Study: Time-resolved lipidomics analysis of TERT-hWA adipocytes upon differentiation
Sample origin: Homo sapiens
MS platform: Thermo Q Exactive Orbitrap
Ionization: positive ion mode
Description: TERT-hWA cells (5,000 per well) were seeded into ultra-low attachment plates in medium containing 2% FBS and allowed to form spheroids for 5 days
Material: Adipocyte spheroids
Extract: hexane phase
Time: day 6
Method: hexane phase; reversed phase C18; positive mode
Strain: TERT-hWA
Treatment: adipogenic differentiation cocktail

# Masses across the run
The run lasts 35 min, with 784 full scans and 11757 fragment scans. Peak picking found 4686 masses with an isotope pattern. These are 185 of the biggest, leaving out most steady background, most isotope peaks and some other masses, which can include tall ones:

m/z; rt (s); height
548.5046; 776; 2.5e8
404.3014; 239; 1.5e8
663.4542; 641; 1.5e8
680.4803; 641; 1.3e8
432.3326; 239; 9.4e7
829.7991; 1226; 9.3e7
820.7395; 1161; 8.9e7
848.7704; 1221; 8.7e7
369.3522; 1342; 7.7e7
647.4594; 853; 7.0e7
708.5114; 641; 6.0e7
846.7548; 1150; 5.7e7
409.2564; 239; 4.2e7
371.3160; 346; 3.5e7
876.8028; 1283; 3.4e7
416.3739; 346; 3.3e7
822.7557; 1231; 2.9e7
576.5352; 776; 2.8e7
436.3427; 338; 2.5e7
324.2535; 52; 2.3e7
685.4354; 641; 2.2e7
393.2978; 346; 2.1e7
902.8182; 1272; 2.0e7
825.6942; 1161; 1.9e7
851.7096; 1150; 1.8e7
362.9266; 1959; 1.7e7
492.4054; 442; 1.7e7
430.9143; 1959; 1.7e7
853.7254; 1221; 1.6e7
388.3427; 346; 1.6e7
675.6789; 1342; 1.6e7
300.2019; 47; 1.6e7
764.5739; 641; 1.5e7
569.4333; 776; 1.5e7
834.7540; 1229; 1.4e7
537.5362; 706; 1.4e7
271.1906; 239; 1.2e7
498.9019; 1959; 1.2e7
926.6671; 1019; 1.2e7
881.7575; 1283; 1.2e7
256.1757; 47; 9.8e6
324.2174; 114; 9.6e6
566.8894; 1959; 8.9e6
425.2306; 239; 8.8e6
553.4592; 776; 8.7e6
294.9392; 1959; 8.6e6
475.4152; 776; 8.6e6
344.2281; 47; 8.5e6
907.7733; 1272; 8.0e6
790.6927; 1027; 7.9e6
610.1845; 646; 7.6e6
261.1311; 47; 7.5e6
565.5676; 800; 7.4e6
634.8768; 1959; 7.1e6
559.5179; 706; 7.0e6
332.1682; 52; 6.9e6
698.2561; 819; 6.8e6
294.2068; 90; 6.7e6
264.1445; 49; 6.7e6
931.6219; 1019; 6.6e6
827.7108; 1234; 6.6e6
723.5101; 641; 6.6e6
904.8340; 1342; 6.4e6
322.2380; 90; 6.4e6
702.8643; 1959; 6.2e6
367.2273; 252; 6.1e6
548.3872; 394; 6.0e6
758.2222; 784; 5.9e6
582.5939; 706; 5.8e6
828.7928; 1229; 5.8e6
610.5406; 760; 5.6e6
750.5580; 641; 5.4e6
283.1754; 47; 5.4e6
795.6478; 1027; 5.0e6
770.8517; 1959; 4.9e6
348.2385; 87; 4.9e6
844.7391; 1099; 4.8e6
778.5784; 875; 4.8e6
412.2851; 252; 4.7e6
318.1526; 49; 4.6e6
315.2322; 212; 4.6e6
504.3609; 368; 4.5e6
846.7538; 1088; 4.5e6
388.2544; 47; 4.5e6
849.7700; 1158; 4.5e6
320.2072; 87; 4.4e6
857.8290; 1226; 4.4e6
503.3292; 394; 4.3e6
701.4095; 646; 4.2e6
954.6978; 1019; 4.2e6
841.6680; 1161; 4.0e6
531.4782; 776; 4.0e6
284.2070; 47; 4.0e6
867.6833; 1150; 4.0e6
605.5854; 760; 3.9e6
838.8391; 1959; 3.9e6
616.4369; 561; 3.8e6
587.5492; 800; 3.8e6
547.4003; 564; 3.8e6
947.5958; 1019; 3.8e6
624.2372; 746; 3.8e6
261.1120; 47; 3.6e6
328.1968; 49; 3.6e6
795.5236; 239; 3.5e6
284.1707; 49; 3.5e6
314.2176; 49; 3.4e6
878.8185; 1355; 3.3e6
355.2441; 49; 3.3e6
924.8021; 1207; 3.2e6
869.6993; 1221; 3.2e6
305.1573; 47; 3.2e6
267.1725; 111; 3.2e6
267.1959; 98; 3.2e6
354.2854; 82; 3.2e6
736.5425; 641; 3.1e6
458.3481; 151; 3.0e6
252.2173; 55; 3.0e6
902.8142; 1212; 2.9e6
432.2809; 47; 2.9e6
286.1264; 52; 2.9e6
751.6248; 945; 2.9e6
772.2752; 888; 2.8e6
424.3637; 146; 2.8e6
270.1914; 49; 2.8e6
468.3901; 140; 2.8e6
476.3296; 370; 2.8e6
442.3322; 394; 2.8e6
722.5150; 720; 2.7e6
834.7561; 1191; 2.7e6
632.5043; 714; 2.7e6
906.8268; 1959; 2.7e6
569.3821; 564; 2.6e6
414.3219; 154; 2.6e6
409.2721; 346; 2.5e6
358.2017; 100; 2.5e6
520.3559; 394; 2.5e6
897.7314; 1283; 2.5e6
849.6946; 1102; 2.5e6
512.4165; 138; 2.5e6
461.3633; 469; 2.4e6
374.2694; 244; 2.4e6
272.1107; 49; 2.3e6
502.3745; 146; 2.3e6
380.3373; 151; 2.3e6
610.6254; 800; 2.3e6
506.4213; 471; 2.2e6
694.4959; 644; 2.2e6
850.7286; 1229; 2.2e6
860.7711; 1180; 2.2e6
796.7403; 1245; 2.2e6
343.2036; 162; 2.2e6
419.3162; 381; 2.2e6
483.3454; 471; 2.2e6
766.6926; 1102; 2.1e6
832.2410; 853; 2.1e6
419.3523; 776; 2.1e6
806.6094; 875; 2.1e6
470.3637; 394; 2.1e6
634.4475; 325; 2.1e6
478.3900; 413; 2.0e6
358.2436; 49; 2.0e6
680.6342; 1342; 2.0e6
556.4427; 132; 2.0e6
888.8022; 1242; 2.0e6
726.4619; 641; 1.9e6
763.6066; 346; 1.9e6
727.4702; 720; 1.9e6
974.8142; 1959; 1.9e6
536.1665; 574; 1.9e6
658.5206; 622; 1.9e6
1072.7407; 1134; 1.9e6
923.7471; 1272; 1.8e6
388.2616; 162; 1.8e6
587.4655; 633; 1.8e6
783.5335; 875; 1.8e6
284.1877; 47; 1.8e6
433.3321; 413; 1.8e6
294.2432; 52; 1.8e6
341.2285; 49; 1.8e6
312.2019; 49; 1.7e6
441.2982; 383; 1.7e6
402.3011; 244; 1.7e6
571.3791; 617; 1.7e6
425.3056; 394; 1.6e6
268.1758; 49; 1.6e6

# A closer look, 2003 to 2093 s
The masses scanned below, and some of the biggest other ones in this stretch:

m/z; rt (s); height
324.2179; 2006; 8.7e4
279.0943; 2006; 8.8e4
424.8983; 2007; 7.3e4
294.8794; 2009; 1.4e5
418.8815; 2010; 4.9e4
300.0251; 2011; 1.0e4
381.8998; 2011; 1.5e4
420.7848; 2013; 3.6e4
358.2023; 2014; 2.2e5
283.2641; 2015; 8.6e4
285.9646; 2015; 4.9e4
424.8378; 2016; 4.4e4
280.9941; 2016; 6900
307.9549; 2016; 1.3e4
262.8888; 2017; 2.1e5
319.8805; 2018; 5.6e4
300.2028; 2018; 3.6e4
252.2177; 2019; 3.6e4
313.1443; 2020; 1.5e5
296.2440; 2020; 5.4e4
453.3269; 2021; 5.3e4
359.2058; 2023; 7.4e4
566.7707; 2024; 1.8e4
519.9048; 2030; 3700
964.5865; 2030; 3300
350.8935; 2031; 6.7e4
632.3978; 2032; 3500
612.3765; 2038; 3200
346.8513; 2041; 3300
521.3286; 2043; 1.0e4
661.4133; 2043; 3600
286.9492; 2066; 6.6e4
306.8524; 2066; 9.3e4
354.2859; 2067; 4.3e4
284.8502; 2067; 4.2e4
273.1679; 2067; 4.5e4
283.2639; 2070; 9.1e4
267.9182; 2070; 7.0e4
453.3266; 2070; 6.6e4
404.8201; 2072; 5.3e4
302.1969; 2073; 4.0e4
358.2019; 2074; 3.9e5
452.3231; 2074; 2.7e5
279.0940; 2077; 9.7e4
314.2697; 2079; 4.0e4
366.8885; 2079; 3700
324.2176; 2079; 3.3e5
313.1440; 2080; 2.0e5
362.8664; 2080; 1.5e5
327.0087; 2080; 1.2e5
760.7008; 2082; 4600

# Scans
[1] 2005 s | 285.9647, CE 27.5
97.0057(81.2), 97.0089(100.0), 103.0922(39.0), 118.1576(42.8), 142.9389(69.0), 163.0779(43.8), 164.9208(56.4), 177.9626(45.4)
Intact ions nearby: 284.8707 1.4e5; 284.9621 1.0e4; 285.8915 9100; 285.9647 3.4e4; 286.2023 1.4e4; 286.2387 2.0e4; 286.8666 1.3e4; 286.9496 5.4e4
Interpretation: Reads as inorganic or metal-containing ion. A better scan would help confirm this. Estimated probability 0.78. The spectrum may be mixed.

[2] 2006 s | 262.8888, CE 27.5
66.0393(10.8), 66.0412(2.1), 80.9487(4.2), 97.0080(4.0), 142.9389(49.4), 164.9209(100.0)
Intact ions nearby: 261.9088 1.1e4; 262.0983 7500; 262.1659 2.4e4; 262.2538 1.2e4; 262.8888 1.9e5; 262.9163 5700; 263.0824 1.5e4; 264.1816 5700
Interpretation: Reads as inorganic or metal-containing ion. Estimated probability 0.80.

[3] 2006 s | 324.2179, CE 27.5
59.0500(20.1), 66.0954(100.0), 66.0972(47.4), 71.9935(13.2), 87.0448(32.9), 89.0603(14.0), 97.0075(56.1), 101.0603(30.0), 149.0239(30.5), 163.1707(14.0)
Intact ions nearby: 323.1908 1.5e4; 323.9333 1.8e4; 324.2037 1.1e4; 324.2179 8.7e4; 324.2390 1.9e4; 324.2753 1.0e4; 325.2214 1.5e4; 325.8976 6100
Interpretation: Ion formula C18H30NO4+; adduct and structure open. A better scan would help confirm this. Some main peaks are unassigned, so the spectrum may be mixed.

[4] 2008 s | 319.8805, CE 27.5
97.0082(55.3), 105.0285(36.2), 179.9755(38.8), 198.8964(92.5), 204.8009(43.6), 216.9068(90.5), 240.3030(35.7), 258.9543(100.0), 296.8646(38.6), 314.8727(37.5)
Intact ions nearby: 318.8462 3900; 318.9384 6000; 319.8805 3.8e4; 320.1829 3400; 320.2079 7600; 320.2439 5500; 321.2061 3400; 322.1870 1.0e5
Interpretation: Reads as inorganic or metal-containing ion. Estimated probability 0.80.

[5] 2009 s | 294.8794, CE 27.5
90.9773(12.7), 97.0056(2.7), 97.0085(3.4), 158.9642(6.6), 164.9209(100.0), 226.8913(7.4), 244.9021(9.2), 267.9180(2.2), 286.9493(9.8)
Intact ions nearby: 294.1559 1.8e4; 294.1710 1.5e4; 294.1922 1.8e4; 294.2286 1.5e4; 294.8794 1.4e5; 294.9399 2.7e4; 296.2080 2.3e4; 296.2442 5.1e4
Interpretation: Reads as inorganic or metal-containing ion. Estimated probability 0.80.

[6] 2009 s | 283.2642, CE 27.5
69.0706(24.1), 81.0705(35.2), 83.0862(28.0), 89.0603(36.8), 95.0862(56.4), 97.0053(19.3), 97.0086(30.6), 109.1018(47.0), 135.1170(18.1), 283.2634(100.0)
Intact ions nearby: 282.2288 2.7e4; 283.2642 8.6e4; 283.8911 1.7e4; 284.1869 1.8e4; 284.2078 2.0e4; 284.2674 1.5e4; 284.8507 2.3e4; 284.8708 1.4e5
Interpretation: Likely formula C18H34O2 ([M+H]+, ion C18H35O2+). Estimated probability 0.74.
Annotated peaks:
  283.2634 C18H35O2+ precursor
  135.1170 C10H15+
  109.1018 C8H13+
  95.0862 C7H11+
  83.0862 C6H11+
  81.0705 C6H9+
  69.0706 C5H9+

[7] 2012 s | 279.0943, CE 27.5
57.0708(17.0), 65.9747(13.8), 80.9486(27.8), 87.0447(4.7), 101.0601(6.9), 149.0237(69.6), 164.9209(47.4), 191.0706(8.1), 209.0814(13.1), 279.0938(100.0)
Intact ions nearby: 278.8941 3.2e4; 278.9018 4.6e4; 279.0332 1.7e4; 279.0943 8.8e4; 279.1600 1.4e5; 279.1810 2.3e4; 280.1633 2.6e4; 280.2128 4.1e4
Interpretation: Tentative composition C18H16OP+. Some main peaks are unassigned, so the spectrum may be mixed. The spectrum may be mixed.

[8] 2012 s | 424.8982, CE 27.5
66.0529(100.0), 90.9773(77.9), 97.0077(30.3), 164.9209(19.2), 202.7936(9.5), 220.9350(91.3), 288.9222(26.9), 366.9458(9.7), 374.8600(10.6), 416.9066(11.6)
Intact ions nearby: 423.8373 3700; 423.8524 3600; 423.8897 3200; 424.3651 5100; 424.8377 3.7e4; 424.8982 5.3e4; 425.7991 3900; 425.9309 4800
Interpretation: Reads as inorganic or metal-containing ion. A better scan would help confirm this. Estimated probability 0.78.

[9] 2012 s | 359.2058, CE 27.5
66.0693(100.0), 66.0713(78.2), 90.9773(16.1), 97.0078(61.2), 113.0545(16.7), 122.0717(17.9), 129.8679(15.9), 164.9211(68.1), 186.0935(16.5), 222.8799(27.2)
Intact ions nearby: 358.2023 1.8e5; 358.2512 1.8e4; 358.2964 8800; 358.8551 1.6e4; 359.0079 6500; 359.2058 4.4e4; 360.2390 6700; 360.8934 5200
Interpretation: Tentative composition C21H28NO4+. What was isolated is the M+1 isotope of that ion. The spectrum may be mixed.

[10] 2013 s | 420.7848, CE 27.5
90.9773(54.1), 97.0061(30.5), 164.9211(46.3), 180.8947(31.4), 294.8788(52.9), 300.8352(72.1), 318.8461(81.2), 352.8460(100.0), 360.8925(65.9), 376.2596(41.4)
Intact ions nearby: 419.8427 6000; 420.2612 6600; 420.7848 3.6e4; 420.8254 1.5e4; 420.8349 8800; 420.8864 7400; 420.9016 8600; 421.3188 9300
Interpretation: Reads as inorganic or metal-containing ion. Estimated probability 0.80. The spectrum may be mixed.

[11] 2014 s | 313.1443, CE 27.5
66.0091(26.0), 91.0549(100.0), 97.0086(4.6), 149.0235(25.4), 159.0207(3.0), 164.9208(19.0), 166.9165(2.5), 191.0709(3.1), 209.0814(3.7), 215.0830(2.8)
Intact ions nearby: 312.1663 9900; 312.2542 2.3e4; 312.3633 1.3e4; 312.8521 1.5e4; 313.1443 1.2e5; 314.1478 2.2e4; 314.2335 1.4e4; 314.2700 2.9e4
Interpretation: Likely Benzyl butyl phthalate, CCCCOC(=O)c1ccccc1C(=O)OCc1ccccc1 or a close isomer (C19H20O4, [M+H]+). Estimated probability 0.85. Likely class: Benzene and substituted derivatives. A better scan would help confirm this.
Annotated peaks:
  149.0235 C8H5O3+
  91.0549 C7H7+

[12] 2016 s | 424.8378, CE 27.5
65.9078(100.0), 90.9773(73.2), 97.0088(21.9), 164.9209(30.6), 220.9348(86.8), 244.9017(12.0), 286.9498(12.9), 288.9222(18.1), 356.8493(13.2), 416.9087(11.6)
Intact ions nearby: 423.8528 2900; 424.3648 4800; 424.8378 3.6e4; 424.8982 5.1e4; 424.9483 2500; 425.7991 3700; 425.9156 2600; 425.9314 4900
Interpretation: Reads as inorganic or metal-containing ion. Estimated probability 0.80. The spectrum may be mixed.

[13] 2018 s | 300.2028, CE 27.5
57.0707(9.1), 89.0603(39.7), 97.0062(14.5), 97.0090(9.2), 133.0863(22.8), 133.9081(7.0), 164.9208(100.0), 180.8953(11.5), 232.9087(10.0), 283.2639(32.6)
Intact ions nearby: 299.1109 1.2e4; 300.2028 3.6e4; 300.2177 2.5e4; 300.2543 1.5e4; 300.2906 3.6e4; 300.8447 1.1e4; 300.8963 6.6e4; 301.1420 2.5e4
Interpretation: Tentative composition C12H30NO7+. The call may need more than this one scan. Some main peaks are unassigned, so the spectrum may be mixed. The spectrum may be mixed.

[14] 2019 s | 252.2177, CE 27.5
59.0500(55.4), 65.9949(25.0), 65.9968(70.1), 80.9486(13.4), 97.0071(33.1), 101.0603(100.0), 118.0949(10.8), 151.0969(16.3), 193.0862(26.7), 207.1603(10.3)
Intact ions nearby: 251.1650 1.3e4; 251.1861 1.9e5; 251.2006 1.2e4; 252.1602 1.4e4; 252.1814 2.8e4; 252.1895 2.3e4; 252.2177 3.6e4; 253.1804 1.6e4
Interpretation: Low-mass fragments fit 151.0969 C6H15O4+. The spectrum may be mixed.

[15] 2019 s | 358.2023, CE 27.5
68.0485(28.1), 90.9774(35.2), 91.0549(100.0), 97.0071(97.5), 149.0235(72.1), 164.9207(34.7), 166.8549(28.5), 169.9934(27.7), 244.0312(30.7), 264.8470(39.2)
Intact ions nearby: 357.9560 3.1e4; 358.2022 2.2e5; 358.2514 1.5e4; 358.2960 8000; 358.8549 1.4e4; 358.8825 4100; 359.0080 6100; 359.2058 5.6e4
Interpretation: Tentative composition C21H28NO4+. A better scan would help confirm this. Some main peaks are unassigned, so the spectrum may be mixed.

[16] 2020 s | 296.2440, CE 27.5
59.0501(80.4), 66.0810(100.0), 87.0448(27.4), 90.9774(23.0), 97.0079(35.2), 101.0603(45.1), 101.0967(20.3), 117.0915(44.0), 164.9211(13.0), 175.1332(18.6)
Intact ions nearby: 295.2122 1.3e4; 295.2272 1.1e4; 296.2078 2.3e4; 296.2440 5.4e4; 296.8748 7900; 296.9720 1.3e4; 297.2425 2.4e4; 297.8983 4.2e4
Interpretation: Tentative composition C14H34NO5+. The call may need more than this one scan. Estimated probability 0.80. The spectrum may be mixed.
Structure candidates for C14H30O5 [M+NH4]+, most likely first:
  1-[2-[2-[2-(2-ethoxyethoxy)ethoxy]ethoxy]ethoxy]butane, CCCCOCCOCCOCCOCCOCC: 35%
  something else: 65%
Annotated peaks:
  117.0915 C6H13O2+
  101.0967 C6H13O+
  101.0603 C5H9O2+
  87.0448 C4H7O2+
  59.0501 C3H7O+

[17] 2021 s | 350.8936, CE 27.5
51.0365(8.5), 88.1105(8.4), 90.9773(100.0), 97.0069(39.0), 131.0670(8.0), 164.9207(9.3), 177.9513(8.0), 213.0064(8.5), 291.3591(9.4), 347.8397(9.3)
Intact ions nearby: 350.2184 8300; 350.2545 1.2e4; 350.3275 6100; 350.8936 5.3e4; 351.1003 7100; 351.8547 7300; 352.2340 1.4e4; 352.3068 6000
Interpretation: Reads as inorganic or metal-containing ion. Estimated probability 0.80.

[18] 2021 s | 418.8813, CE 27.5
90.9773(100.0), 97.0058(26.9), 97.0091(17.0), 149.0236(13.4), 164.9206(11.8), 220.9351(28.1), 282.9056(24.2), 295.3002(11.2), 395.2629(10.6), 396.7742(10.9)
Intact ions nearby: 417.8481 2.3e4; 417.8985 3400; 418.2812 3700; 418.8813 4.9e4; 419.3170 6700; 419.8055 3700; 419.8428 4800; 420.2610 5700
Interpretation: Reads as inorganic or metal-containing ion. A better scan would help confirm this. Estimated probability 0.78.

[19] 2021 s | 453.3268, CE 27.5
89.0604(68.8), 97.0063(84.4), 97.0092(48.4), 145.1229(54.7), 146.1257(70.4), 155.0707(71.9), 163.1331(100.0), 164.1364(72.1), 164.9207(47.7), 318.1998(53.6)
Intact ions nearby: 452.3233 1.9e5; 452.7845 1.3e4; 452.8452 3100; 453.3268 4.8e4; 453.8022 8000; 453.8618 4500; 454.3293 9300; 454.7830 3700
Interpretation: Ion formula C22H46NO8+; adduct and structure open. What was isolated is the M+1 isotope of that ion.

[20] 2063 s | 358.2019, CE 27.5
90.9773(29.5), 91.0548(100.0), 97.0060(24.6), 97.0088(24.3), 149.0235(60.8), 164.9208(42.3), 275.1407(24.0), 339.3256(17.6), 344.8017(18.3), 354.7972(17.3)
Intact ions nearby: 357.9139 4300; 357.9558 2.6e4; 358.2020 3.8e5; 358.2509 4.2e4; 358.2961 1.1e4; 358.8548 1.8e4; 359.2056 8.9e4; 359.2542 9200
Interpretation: Tentative composition C21H28NO4+. Some main peaks are unassigned, so the spectrum may be mixed.

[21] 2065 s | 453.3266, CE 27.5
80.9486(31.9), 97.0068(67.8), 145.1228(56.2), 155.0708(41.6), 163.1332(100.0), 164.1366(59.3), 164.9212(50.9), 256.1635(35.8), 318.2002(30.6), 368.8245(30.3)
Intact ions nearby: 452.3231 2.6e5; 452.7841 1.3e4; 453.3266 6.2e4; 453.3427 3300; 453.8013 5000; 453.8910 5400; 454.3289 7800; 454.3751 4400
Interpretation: Ion formula C22H46NO8+; adduct and structure open. What was isolated is the M+1 isotope of that ion.

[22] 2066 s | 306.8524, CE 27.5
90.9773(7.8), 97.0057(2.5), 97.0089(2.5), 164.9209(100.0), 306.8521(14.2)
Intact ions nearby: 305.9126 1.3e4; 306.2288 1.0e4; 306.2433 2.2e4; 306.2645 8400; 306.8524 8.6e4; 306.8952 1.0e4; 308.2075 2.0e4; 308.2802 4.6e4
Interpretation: Reads as inorganic or metal-containing ion. Estimated probability 0.80.

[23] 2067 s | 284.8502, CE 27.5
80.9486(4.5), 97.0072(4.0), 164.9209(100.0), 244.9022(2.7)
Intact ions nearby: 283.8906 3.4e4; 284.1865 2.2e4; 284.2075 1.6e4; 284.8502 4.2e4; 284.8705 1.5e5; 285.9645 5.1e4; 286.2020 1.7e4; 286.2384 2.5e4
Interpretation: Reads as inorganic or metal-containing ion. Estimated probability 0.80. The spectrum may be mixed.

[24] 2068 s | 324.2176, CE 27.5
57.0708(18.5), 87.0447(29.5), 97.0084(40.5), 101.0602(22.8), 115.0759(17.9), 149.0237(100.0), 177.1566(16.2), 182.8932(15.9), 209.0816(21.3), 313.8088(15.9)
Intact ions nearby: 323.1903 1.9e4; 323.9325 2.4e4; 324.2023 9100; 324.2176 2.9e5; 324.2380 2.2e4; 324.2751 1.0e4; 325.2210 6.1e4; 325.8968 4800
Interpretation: Likely Dipentyl phthalate, CCCCCOC(=O)c1ccccc1C(=O)OCCCCC or a close isomer (C18H26O4, [M+NH4]+). Estimated probability 0.79. Likely class: Benzene and substituted derivatives.
Structure candidates for C18H26O4 [M+NH4]+, most likely first:
  Dipentyl phthalate, CCCCCOC(=O)c1ccccc1C(=O)OCCCCC: 31%
  Diisopentyl phthalate, CC(C)CCOC(=O)c1ccccc1C(=O)OCCC(C)C: 4%
  CC(C)CCCOC(=O)c1ccccc1C(=O)OCC(C)C: 4%
  something else: 61%
Annotated peaks:
  209.0816 C11H13O4+
  149.0237 C8H5O3+
  115.0759 C6H11O2+
  101.0602 C5H9O2+
  87.0447 C4H7O2+
  57.0708 C4H9+

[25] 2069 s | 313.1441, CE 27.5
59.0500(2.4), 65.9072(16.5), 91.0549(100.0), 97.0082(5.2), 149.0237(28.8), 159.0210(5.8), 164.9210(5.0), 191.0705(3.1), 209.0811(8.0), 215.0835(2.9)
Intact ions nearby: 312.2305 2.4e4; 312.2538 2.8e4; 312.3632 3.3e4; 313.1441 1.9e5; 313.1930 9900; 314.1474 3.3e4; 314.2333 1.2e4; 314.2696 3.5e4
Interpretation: Likely Benzyl butyl phthalate, CCCCOC(=O)c1ccccc1C(=O)OCc1ccccc1 or a close isomer (C19H20O4, [M+H]+). Estimated probability 0.81. Likely class: Benzene and substituted derivatives.
Annotated peaks:
  209.0811 C11H13O4+
  149.0237 C8H5O3+
  91.0549 C7H7+

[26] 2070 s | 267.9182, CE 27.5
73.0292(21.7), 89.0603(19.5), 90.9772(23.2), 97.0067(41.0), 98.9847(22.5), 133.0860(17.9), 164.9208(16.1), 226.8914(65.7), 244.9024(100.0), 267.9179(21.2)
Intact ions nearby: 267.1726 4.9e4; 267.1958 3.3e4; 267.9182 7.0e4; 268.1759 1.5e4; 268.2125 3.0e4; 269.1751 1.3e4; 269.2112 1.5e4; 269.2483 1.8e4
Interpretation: Reads as inorganic or metal-containing ion. Estimated probability 0.80. The spectrum may be mixed.

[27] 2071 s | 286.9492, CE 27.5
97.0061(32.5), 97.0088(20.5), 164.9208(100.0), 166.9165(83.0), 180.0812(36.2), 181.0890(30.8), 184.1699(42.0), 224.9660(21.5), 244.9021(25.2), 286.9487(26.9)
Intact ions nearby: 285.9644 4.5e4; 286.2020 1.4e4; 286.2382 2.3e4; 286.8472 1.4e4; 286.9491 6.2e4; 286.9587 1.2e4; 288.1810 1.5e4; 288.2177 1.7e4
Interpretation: Reads as inorganic or metal-containing ion. A better scan would help confirm this. Estimated probability 0.78. The spectrum may be mixed.

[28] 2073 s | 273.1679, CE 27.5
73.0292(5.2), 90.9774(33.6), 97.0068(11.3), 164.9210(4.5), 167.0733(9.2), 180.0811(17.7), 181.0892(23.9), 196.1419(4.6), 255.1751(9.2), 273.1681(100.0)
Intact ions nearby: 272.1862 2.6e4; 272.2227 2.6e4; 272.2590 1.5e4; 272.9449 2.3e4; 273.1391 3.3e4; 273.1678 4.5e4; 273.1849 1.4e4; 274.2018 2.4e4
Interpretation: Ion formula C12H26NaO5+; adduct and structure open. This ion alone may not settle the call. The spectrum may be mixed.

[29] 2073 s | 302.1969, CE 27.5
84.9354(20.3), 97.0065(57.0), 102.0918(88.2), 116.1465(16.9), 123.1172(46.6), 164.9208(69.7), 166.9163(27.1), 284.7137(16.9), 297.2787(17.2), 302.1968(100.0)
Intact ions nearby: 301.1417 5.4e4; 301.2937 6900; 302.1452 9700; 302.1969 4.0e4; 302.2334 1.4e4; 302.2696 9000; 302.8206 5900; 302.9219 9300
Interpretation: Low-mass fragments fit 123.1172 C9H15+, 102.0918 C5H12NO+. The spectrum may be mixed.

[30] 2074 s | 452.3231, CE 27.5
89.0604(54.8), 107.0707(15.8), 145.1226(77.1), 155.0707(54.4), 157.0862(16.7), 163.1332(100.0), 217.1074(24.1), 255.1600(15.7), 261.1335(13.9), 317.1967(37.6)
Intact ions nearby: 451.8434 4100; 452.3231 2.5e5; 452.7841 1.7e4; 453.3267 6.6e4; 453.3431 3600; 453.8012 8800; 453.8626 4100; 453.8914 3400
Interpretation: [M+NH4]+ of C22H42O8; best candidate, uncertain: Bis[2-(2-butoxyethoxy)ethyl] hexandioate, CCCCOCCOCCOC(=O)CCCCC(=O)OCCOCCOCCCC. Estimated probability 0.69.
Structure candidates for C22H42O8 [M+NH4]+, most likely first:
  Bis[2-(2-butoxyethoxy)ethyl] hexandioate, CCCCOCCOCCOC(=O)CCCCC(=O)OCCOCCOCCCC: 69%
  something else: 31%
Annotated peaks:
  217.1074 C10H17O5+
  163.1332 C8H19O3+
  157.0862 C8H13O3+
  155.0707 C8H11O3+
  145.1226 C8H17O2+
  107.0707 C4H11O3+
  89.0604 C4H9O2+

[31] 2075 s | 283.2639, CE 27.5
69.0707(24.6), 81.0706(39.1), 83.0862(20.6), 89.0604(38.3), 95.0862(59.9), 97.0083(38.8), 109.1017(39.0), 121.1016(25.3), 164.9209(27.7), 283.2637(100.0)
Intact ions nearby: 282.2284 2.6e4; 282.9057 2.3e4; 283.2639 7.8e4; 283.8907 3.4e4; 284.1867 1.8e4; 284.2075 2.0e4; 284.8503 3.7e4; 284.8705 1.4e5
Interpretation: Likely formula C18H34O2 ([M+H]+, ion C18H35O2+). Estimated probability 0.76.
Annotated peaks:
  283.2637 C18H35O2+ precursor
  121.1016 C9H13+
  109.1017 C8H13+
  95.0862 C7H11+
  83.0862 C6H11+
  81.0706 C6H9+
  69.0707 C5H9+

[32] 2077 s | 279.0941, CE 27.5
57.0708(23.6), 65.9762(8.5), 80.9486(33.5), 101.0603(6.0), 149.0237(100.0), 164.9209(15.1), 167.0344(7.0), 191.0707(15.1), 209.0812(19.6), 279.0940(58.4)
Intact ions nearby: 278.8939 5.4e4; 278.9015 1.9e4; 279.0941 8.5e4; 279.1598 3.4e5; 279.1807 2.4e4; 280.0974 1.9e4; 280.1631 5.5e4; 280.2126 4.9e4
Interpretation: Tentative composition C18H16OP+. Some main peaks are unassigned, so the spectrum may be mixed. The spectrum may be mixed.

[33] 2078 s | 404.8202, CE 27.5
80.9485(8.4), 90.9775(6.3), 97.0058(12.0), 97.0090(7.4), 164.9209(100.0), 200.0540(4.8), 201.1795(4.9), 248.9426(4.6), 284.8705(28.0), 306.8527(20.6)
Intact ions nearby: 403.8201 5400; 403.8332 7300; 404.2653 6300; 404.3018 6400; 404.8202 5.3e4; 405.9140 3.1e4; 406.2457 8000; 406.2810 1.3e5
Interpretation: Reads as inorganic or metal-containing ion. Estimated probability 0.80.

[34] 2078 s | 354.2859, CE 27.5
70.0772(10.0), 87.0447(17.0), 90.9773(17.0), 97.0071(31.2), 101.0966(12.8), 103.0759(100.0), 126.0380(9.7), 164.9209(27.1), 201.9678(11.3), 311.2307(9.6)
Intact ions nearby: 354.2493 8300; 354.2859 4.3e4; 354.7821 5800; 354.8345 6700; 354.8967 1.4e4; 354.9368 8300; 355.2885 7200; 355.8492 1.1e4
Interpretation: [M+NH4]+ of C17H36O6; best candidate, uncertain: CCCCOCCOCCOCOCCOCCOCCCC. A better scan would help confirm this. Estimated probability 0.56.
Structure candidates for C17H36O6 [M+NH4]+, most likely first:
  CCCCOCCOCCOCOCCOCCOCCCC: 56%
  something else: 44%
Annotated peaks:
  103.0759 C5H11O2+
  101.0966 C6H13O+
  87.0447 C4H7O2+

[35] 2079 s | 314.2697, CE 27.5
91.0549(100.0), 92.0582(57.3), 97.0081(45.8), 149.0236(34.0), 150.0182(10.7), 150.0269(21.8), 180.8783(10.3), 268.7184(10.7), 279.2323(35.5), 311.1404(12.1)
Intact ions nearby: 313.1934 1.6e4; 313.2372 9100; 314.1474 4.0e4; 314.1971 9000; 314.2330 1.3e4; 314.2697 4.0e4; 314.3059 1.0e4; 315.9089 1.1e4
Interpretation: A weak lead: FA 18:2;O, C18H32O3, [M+NH4]+. The spectrum may be mixed.

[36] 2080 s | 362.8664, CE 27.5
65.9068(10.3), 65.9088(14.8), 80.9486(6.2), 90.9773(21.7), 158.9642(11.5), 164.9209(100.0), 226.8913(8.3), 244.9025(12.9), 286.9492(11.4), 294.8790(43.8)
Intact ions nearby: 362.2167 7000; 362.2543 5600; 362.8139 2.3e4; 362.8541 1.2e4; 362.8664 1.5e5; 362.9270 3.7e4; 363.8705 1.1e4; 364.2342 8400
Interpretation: Reads as inorganic or metal-containing ion. Estimated probability 0.80.

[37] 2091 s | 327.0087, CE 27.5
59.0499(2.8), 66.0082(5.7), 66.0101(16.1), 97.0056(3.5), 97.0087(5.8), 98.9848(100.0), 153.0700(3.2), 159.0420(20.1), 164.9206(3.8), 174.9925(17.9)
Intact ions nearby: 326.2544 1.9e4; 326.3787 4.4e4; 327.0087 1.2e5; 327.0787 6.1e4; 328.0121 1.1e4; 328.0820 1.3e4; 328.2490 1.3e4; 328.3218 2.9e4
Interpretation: Tentative composition C9H19Cl3O4P+.

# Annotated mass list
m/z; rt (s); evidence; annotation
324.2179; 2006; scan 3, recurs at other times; probably C18H30NO4+ (the spectrum may be mixed) (perhaps background, or a peak's tail)
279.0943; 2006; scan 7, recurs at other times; tentatively C18H16OP+ (the spectrum may be mixed) (perhaps background, or a peak's tail)
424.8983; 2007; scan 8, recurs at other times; probably an inorganic or metal-containing ion (perhaps background, or a peak's tail)
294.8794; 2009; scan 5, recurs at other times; probably an inorganic or metal-containing ion (perhaps background, or a peak's tail)
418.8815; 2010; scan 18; probably an inorganic or metal-containing ion
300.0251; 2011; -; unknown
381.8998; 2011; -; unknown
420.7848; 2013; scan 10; probably an inorganic or metal-containing ion
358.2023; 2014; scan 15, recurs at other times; tentatively C21H28NO4+ (the spectrum may be mixed) (perhaps background, or a peak's tail)
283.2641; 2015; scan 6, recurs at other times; probably C18H34O2 [M+H]+ (perhaps background, or a peak's tail)
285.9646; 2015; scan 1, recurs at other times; probably an inorganic or metal-containing ion (perhaps background, or a peak's tail)
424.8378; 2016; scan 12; probably an inorganic or metal-containing ion
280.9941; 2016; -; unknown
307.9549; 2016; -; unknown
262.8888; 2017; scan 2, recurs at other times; probably an inorganic or metal-containing ion (perhaps background, or a peak's tail)
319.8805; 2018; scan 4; probably an inorganic or metal-containing ion
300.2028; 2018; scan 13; tentatively C12H30NO7+ (the spectrum may be mixed)
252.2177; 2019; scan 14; unknown
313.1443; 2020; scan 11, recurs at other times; likely Benzyl butyl phthalate or an isomer, C19H20O4 [M+H]+, usually a lab contaminant (perhaps background, or a peak's tail)
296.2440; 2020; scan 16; tentatively C14H34NO5+ (the spectrum may be mixed)
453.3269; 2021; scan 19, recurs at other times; perhaps an isotope peak of C22H46NO8+ (perhaps background, or a peak's tail)
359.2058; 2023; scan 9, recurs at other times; perhaps an isotope peak of C21H28NO4+ (perhaps background, or a peak's tail)
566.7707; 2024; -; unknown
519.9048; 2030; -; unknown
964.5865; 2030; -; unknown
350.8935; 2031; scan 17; probably an inorganic or metal-containing ion
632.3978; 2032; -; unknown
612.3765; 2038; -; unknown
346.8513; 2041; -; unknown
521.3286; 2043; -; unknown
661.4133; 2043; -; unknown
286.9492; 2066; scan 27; probably an inorganic or metal-containing ion
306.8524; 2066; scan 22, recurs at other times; probably an inorganic or metal-containing ion (perhaps background, or a peak's tail)
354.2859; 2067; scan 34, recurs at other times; tentatively CCCCOCCOCCOCOCCOCCOCCCC, C17H36O6 [M+NH4]+, usually a lab contaminant (perhaps background, or a peak's tail)
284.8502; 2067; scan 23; probably an inorganic or metal-containing ion
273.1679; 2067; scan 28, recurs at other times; probably C12H26NaO5+ (the spectrum may be mixed) (perhaps background, or a peak's tail)
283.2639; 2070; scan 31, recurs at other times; probably C18H34O2 [M+H]+ (perhaps background, or a peak's tail)
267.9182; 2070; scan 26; probably an inorganic or metal-containing ion
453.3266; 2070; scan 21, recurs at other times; perhaps an isotope peak of C22H46NO8+ (perhaps background, or a peak's tail)
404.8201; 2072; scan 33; probably an inorganic or metal-containing ion
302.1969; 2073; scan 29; unknown
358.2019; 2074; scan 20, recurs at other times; tentatively C21H28NO4+ (the spectrum may be mixed) (perhaps background, or a peak's tail)
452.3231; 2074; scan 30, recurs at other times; tentatively Bis[2-(2-butoxyethoxy)ethyl] hexandioate, C22H42O8 [M+NH4]+, usually a lab contaminant (perhaps background, or a peak's tail)
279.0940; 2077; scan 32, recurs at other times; tentatively C18H16OP+ (the spectrum may be mixed) (perhaps background, or a peak's tail)
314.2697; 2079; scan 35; tentatively FA 18:2;O, C18H32O3 [M+NH4]+ (the spectrum may be mixed)
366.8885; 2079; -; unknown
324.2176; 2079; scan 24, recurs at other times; likely Dipentyl phthalate or an isomer, C18H26O4 [M+NH4]+, usually a lab contaminant (perhaps background, or a peak's tail)
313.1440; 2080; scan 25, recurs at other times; likely Benzyl butyl phthalate or an isomer, C19H20O4 [M+H]+, usually a lab contaminant (perhaps background, or a peak's tail)
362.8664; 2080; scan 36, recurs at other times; probably an inorganic or metal-containing ion (perhaps background, or a peak's tail)
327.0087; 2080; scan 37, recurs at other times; tentatively C9H19Cl3O4P+ (perhaps background, or a peak's tail)
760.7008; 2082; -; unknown